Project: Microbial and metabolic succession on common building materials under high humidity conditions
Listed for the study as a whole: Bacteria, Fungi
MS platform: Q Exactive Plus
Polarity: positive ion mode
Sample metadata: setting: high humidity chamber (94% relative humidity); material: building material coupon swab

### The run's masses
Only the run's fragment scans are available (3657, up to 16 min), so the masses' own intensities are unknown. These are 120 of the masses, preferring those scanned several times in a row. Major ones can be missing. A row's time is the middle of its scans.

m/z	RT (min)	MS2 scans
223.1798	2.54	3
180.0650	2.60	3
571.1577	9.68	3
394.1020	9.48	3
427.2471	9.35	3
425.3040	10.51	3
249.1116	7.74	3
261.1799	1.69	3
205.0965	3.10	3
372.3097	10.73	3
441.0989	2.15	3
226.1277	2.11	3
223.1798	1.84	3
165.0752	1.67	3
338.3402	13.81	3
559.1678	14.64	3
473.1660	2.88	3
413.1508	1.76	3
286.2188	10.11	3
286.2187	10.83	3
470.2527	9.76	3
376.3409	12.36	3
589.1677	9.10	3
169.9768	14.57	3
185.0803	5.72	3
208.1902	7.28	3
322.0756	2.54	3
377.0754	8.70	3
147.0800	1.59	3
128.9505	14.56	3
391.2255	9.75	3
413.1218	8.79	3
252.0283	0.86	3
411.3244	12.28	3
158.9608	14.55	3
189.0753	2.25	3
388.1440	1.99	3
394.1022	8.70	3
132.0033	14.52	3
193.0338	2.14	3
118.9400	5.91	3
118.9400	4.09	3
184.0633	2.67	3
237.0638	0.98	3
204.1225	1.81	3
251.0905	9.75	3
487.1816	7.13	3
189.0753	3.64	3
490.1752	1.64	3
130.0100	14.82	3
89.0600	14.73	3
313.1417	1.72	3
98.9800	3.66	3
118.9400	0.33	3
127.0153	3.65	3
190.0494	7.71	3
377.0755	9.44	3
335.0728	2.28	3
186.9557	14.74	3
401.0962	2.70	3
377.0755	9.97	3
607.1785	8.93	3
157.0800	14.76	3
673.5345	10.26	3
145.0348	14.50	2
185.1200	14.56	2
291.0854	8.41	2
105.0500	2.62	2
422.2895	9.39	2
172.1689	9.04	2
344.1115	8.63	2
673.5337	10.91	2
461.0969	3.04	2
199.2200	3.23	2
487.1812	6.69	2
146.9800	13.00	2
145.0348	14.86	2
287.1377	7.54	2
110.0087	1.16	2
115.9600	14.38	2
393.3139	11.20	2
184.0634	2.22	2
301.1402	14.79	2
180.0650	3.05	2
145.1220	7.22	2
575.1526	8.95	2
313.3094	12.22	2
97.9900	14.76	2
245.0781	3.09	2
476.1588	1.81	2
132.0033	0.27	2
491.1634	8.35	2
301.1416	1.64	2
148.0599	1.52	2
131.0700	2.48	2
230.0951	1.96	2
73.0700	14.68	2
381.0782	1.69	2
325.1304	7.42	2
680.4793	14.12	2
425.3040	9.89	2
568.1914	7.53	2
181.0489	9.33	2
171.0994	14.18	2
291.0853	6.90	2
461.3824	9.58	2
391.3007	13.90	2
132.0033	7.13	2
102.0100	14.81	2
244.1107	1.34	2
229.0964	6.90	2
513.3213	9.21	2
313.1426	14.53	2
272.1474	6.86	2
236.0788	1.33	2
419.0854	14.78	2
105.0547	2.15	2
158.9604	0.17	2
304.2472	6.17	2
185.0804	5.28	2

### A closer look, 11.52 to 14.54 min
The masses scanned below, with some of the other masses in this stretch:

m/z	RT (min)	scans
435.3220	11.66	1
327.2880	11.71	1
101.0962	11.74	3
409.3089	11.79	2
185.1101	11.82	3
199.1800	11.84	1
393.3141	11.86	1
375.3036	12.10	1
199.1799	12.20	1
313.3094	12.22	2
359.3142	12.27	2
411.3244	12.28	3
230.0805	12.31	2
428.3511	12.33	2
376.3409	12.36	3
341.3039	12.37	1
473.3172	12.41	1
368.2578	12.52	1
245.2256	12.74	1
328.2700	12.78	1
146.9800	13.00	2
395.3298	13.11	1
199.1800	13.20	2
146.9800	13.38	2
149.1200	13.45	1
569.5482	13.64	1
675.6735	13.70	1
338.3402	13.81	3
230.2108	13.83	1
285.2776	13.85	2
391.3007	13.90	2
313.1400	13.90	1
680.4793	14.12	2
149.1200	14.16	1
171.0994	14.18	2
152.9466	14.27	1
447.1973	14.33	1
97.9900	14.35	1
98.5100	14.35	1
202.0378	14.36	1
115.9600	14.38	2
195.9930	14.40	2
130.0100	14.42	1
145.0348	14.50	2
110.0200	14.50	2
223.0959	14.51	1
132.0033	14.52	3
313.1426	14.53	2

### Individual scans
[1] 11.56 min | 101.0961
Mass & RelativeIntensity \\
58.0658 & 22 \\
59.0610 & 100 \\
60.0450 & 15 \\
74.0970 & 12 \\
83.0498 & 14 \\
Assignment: By mass alone: 59.0610 C2H7N2+, 58.0658 C3H8N+. No confident formula. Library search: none.

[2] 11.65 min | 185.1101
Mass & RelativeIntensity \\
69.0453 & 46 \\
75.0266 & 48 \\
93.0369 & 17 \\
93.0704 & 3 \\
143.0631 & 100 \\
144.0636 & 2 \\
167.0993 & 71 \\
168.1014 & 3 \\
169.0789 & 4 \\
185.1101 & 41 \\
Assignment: Losses from the precursor: H2O to 167.0993, C3H6 to 143.0631. By mass alone: 69.0453 C3H5N2+. No confident formula. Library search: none.

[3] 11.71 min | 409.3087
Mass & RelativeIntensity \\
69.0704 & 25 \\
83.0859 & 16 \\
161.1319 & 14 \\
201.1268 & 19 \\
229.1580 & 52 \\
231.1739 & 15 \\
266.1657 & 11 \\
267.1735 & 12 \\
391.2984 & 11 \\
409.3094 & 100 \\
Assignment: Ion formula C28H41O2+; adduct and structure open. Confidence 0.94.
Annotated peaks: 409.3094: C28H41O2+ (precursor); 391.2984: C28H39O+ loss of H2O; 267.1735: C19H23O+; 266.1657: C19H22O+•; 231.1739: C16H23O+; 229.1580: C16H21O+; 201.1268: C14H17O+; 161.1319: C12H17+; 83.0859: C6H11+; 69.0704: C5H9+

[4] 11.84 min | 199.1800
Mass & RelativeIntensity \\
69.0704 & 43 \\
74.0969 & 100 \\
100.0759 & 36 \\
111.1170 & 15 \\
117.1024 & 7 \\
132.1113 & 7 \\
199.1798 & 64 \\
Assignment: Likely formula C11H22N2O ([M+H]+, ion C11H23N2O+). Confidence 0.90.
Ranked candidates for C11H22N2O [M+H]+: 3-cyclohexyl-1,1-diethylurea, CCN(CC)C(=O)NC1CCCCC1: 22%; other: 78%
Annotated peaks: 199.1798: C11H23N2O+ (precursor); 117.1024: C5H13N2O+ loss of C6H10; 111.1170: C8H15+ loss of C3H8N2O; 100.0759: C5H10NO+ loss of C6H13N; 74.0969: C4H12N+; 69.0704: C5H9+

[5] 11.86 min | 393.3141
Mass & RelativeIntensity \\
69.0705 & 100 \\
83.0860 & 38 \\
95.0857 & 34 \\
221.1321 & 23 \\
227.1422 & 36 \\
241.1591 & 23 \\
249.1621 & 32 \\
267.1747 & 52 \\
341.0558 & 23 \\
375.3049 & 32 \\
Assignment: Ion formula C28H41O+; adduct and structure open. Confidence 0.96.
Annotated peaks: 375.3049: C28H39+ loss of H2O; 267.1747: C19H23O+; 241.1591: C17H21O+; 227.1422: C16H19O+; 221.1321: C17H17+; 95.0857: C7H11+; 83.0860: C6H11+; 69.0705: C5H9+

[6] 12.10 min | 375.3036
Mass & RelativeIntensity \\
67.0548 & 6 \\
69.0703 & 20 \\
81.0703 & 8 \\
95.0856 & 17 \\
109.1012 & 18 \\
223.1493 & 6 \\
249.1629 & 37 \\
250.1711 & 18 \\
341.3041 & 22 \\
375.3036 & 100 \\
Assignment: Ion formula C28H39+; adduct and structure open. Confidence 0.95.
Annotated peaks: 375.3036: C28H39+ (precursor); 250.1711: C19H22+•; 249.1629: C19H21+; 109.1012: C8H13+; 95.0856: C7H11+; 81.0703: C6H9+; 69.0703: C5H9+; 67.0548: C5H7+

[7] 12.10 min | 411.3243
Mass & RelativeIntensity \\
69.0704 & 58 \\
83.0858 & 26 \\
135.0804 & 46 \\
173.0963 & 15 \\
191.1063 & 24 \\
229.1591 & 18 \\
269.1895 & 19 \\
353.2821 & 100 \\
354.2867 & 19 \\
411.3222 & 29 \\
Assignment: Likely formula C28H42O2 ([M+H]+, ion C28H43O2+). Confidence 0.86.
Ranked candidates for C28H42O2 [M+H]+: CC(C)C(C)C=CC(C)C1CCC2C3=C(CCC21C)C1(C)CCC(O)CC1=CC3=O: 10%; other: 90%
Annotated peaks: 411.3222: C28H43O2+ (precursor); 353.2821: C25H37O+ loss of C3H6O; 269.1895: C19H25O+; 229.1591: C16H21O+; 191.1063: C12H15O2+; 173.0963: C12H13O+; 135.0804: C9H11O+; 83.0858: C6H11+; 69.0704: C5H9+

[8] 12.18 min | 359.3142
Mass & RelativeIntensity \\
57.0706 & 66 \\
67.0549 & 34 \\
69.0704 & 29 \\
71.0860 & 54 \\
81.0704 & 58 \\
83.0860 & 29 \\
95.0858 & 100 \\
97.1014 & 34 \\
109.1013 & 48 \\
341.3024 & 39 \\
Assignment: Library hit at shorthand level: MG 18:0 | C21H42O4 | [M+H]+. Branching and the place of the chain on the backbone are not determined.
Annotated peaks: 109.1013: C8H13+; 97.1014: C7H13+; 95.0858: C7H11+; 83.0860: C6H11+; 81.0704: C6H9+; 71.0860: C5H11+; 69.0704: C5H9+; 67.0549: C5H7+; 57.0706: C4H9+

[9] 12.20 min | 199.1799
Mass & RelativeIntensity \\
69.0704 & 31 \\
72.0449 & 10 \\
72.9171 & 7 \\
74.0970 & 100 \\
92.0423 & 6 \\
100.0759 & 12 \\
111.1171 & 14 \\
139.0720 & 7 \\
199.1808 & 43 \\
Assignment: Ion formula probably C11H23N2O+. Confidence 0.81.
Ranked candidates for C11H22N2O [M+H]+: N-(2,2,6,6-tetramethylpiperidin-4-yl)acetamide, CC(=O)NC1CC(C)(C)NC(C)(C)C1: 14%; 3-cyclohexyl-1,1-diethylurea, CCN(CC)C(=O)NC1CCCCC1: 5%; other: 81%
Annotated peaks: 199.1808: C11H23N2O+ (precursor); 111.1171: C8H15+ loss of C3H8N2O; 100.0759: C5H10NO+ loss of C6H13N; 74.0970: C4H12N+; 72.0449: C3H6NO+; 69.0704: C5H9+

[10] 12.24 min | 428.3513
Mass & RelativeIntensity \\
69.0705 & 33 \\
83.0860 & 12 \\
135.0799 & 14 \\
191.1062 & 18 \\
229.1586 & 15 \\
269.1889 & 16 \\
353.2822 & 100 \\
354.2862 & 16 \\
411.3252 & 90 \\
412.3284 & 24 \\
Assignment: Elutes with scan 7, and the two masses fit one molecule, C28H42O2, as [M+H]+ there and [M+NH4]+ here. So this ion is probably C28H46NO2+.
Annotated peaks: 411.3252: C28H43O2+ loss of NH3; 353.2822: C25H37O+ loss of C3H9NO; 269.1889: C19H25O+; 229.1586: C16H21O+; 191.1062: C12H15O2+; 135.0799: C9H11O+; 83.0860: C6H11+; 69.0705: C5H9+

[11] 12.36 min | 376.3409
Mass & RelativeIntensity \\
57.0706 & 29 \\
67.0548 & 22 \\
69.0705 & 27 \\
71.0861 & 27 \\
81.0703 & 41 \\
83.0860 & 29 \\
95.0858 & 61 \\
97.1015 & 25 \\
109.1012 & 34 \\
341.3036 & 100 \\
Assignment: [M+NH4]+ of C21H42O4. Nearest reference: MG 18:0; the fit is partial.
Annotated peaks: 341.3036: C21H41O3+ loss of H2O + NH3; 109.1012: C8H13+; 97.1015: C7H13+; 95.0858: C7H11+; 83.0860: C6H11+; 81.0703: C6H9+; 71.0861: C5H11+

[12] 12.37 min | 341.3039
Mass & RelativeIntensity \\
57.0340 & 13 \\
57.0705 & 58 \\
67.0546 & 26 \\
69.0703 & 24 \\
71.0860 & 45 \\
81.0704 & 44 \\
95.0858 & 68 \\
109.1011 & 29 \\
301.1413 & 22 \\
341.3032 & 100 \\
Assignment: Elutes with scan 11, and together they fit one molecule, C21H42O4, as [M+NH4]+ there and [M+H-H2O]+ here. That would make the ion C21H41O3+.
Annotated peaks: 341.3032: C21H41O3+ (precursor); 109.1011: C8H13+; 95.0858: C7H11+; 81.0704: C6H9+; 71.0860: C5H11+; 69.0703: C5H9+; 67.0546: C5H7+; 57.0705: C4H9+; 57.0340: C3H5O+

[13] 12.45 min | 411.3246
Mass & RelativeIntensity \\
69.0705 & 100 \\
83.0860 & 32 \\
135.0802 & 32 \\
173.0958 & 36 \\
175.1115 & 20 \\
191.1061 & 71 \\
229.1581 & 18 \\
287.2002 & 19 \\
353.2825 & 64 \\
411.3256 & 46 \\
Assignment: Ion formula C28H43O2+; adduct and structure open. Confidence 1.00.
Annotated peaks: 411.3256: C28H43O2+ (precursor); 353.2825: C25H37O+ loss of C3H6O; 287.2002: C19H27O2+; 229.1581: C16H21O+; 191.1061: C12H15O2+; 175.1115: C12H15O+; 173.0958: C12H13O+; 135.0802: C9H11O+; 83.0860: C6H11+; 69.0705: C5H9+

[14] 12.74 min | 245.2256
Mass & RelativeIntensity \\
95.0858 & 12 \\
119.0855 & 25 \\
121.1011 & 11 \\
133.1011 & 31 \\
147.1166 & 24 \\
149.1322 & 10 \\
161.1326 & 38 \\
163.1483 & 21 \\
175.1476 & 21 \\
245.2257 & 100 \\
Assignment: Ion formula C18H29+; adduct and structure open. Confidence 1.00.
Annotated peaks: 245.2257: C18H29+ (precursor); 175.1476: C13H19+ loss of C5H10; 163.1483: C12H19+ loss of C6H10; 161.1326: C12H17+ loss of C6H12; 149.1322: C11H17+ loss of C7H12; 147.1166: C11H15+ loss of C7H14; 133.1011: C10H13+; 121.1011: C9H13+; 119.0855: C9H11+; 95.0858: C7H11+

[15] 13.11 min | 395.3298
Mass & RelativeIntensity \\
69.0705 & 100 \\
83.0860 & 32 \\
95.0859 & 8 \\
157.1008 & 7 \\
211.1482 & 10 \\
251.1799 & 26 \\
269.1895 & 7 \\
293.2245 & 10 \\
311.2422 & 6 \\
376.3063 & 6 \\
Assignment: Ion formula C28H43O+; adduct and structure open. Confidence 1.00.
Annotated peaks: 269.1895: C19H25O+; 251.1799: C19H23+; 211.1482: C16H19+; 157.1008: C12H13+; 95.0859: C7H11+; 83.0860: C6H11+; 69.0705: C5H9+

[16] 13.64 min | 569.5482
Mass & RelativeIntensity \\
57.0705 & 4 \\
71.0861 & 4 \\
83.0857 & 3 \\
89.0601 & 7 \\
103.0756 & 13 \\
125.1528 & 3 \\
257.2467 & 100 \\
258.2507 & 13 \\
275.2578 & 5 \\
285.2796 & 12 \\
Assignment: Ion formula C36H73O4+; adduct and structure open. Confidence 0.99. Likely class: Fatty Acyls.
Annotated peaks: 285.2796: C18H37O2+; 275.2578: C16H35O3+; 257.2467: C16H33O2+; 103.0756: C5H11O2+; 71.0861: C5H11+

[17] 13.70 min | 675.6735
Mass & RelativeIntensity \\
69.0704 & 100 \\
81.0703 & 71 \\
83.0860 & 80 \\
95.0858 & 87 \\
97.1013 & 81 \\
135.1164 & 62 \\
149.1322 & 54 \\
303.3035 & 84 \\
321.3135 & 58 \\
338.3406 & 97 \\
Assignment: Ion formula C44H87N2O2+; adduct and structure open. Confidence 0.99.
Annotated peaks: 338.3406: C22H44NO+; 321.3135: C22H41O+; 303.3035: C22H39+; 149.1322: C11H17+; 135.1164: C10H15+; 97.1013: C7H13+; 95.0858: C7H11+; 83.0860: C6H11+; 81.0703: C6H9+; 69.0704: C5H9+

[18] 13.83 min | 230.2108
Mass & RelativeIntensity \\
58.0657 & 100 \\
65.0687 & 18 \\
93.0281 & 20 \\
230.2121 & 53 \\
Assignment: Likely formula C13H27NO2 ([M+H]+, ion C13H28NO2+). Confidence 0.76.
Ranked candidates for C13H27NO2 [M+H]+: 3-aminopropyl decanoate, CCCCCCCCCC(=O)OCCCN: 12%; other: 88%
Annotated peaks: 230.2121: C13H28NO2+ (precursor); 58.0657: C3H8N+

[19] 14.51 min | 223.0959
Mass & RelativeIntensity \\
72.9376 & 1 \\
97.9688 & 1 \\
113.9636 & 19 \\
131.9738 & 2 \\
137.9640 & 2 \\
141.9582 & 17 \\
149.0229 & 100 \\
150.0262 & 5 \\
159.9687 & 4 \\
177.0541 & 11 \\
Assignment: Best structure, with high confidence: Diethyl phthalate, CCOC(=O)c1ccccc1C(=O)OCC (C12H14O4, [M+H]+). Confidence 0.95.
Ranked candidates for C12H14O4 [M+H]+: Diethyl phthalate, CCOC(=O)c1ccccc1C(=O)OCC: 95%; other: 5%
Annotated peaks: 177.0541: C10H9O3+ loss of C2H6O; 149.0229: C8H5O3+ loss of C4H10O

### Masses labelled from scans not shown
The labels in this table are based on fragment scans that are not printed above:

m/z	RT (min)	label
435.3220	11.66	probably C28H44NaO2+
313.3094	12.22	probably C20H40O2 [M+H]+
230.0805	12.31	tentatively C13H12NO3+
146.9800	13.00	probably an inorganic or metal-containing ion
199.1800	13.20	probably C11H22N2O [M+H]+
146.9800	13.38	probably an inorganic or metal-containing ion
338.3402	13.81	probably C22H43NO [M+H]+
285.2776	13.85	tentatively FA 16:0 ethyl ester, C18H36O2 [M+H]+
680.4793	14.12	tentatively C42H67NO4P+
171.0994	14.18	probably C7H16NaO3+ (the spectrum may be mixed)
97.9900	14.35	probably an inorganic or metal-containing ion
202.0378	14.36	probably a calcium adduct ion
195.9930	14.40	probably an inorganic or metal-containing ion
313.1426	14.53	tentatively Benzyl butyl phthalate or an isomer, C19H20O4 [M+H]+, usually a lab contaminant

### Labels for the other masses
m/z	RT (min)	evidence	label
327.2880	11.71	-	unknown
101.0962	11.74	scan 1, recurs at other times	unknown (perhaps background, or a peak's tail)
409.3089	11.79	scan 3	C28H41O2+
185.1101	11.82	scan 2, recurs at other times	unknown (perhaps background, or a peak's tail)
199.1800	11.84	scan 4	probably C11H22N2O [M+H]+
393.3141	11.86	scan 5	C28H41O+
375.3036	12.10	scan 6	C28H39+
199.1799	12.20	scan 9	tentatively C11H23N2O+
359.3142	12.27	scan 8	putatively MG 18:0, C21H42O4 [M+H]+
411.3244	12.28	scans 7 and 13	probably C28H42O2 [M+H]+
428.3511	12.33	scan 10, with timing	probably [M+NH4]+ of the molecule that gives 411.3244 (C28H42O2)
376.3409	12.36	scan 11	tentatively MG 18:0 or an isomer, C21H42O4 [M+NH4]+
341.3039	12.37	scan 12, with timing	probably [M+H-H2O]+ of the molecule that gives 376.3409 (tentatively MG 18:0 or an isomer)
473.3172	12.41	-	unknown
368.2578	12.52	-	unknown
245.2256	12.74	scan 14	C18H29+
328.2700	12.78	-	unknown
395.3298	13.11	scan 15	C28H43O+
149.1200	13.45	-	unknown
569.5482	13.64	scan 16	C36H73O4+
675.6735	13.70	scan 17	C44H87N2O2+
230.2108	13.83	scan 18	probably C13H27NO2 [M+H]+
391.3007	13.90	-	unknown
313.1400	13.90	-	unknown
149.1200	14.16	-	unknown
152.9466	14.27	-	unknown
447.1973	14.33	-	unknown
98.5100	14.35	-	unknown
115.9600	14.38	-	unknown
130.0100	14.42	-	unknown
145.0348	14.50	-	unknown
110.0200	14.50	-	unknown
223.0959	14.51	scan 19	Diethyl phthalate, C12H14O4 [M+H]+, usually a lab contaminant
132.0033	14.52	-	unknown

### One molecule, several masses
- At 12.28 min, 2 masses probably come from one molecule, C28H42O2: 411.3244 [M+H]+ and 428.3511 [M+NH4]+.
- At 12.36 min, 2 masses probably come from one molecule, tentatively MG 18:0 or an isomer (C21H42O4): 376.3409 [M+NH4]+ and 341.3039 [M+H-H2O]+.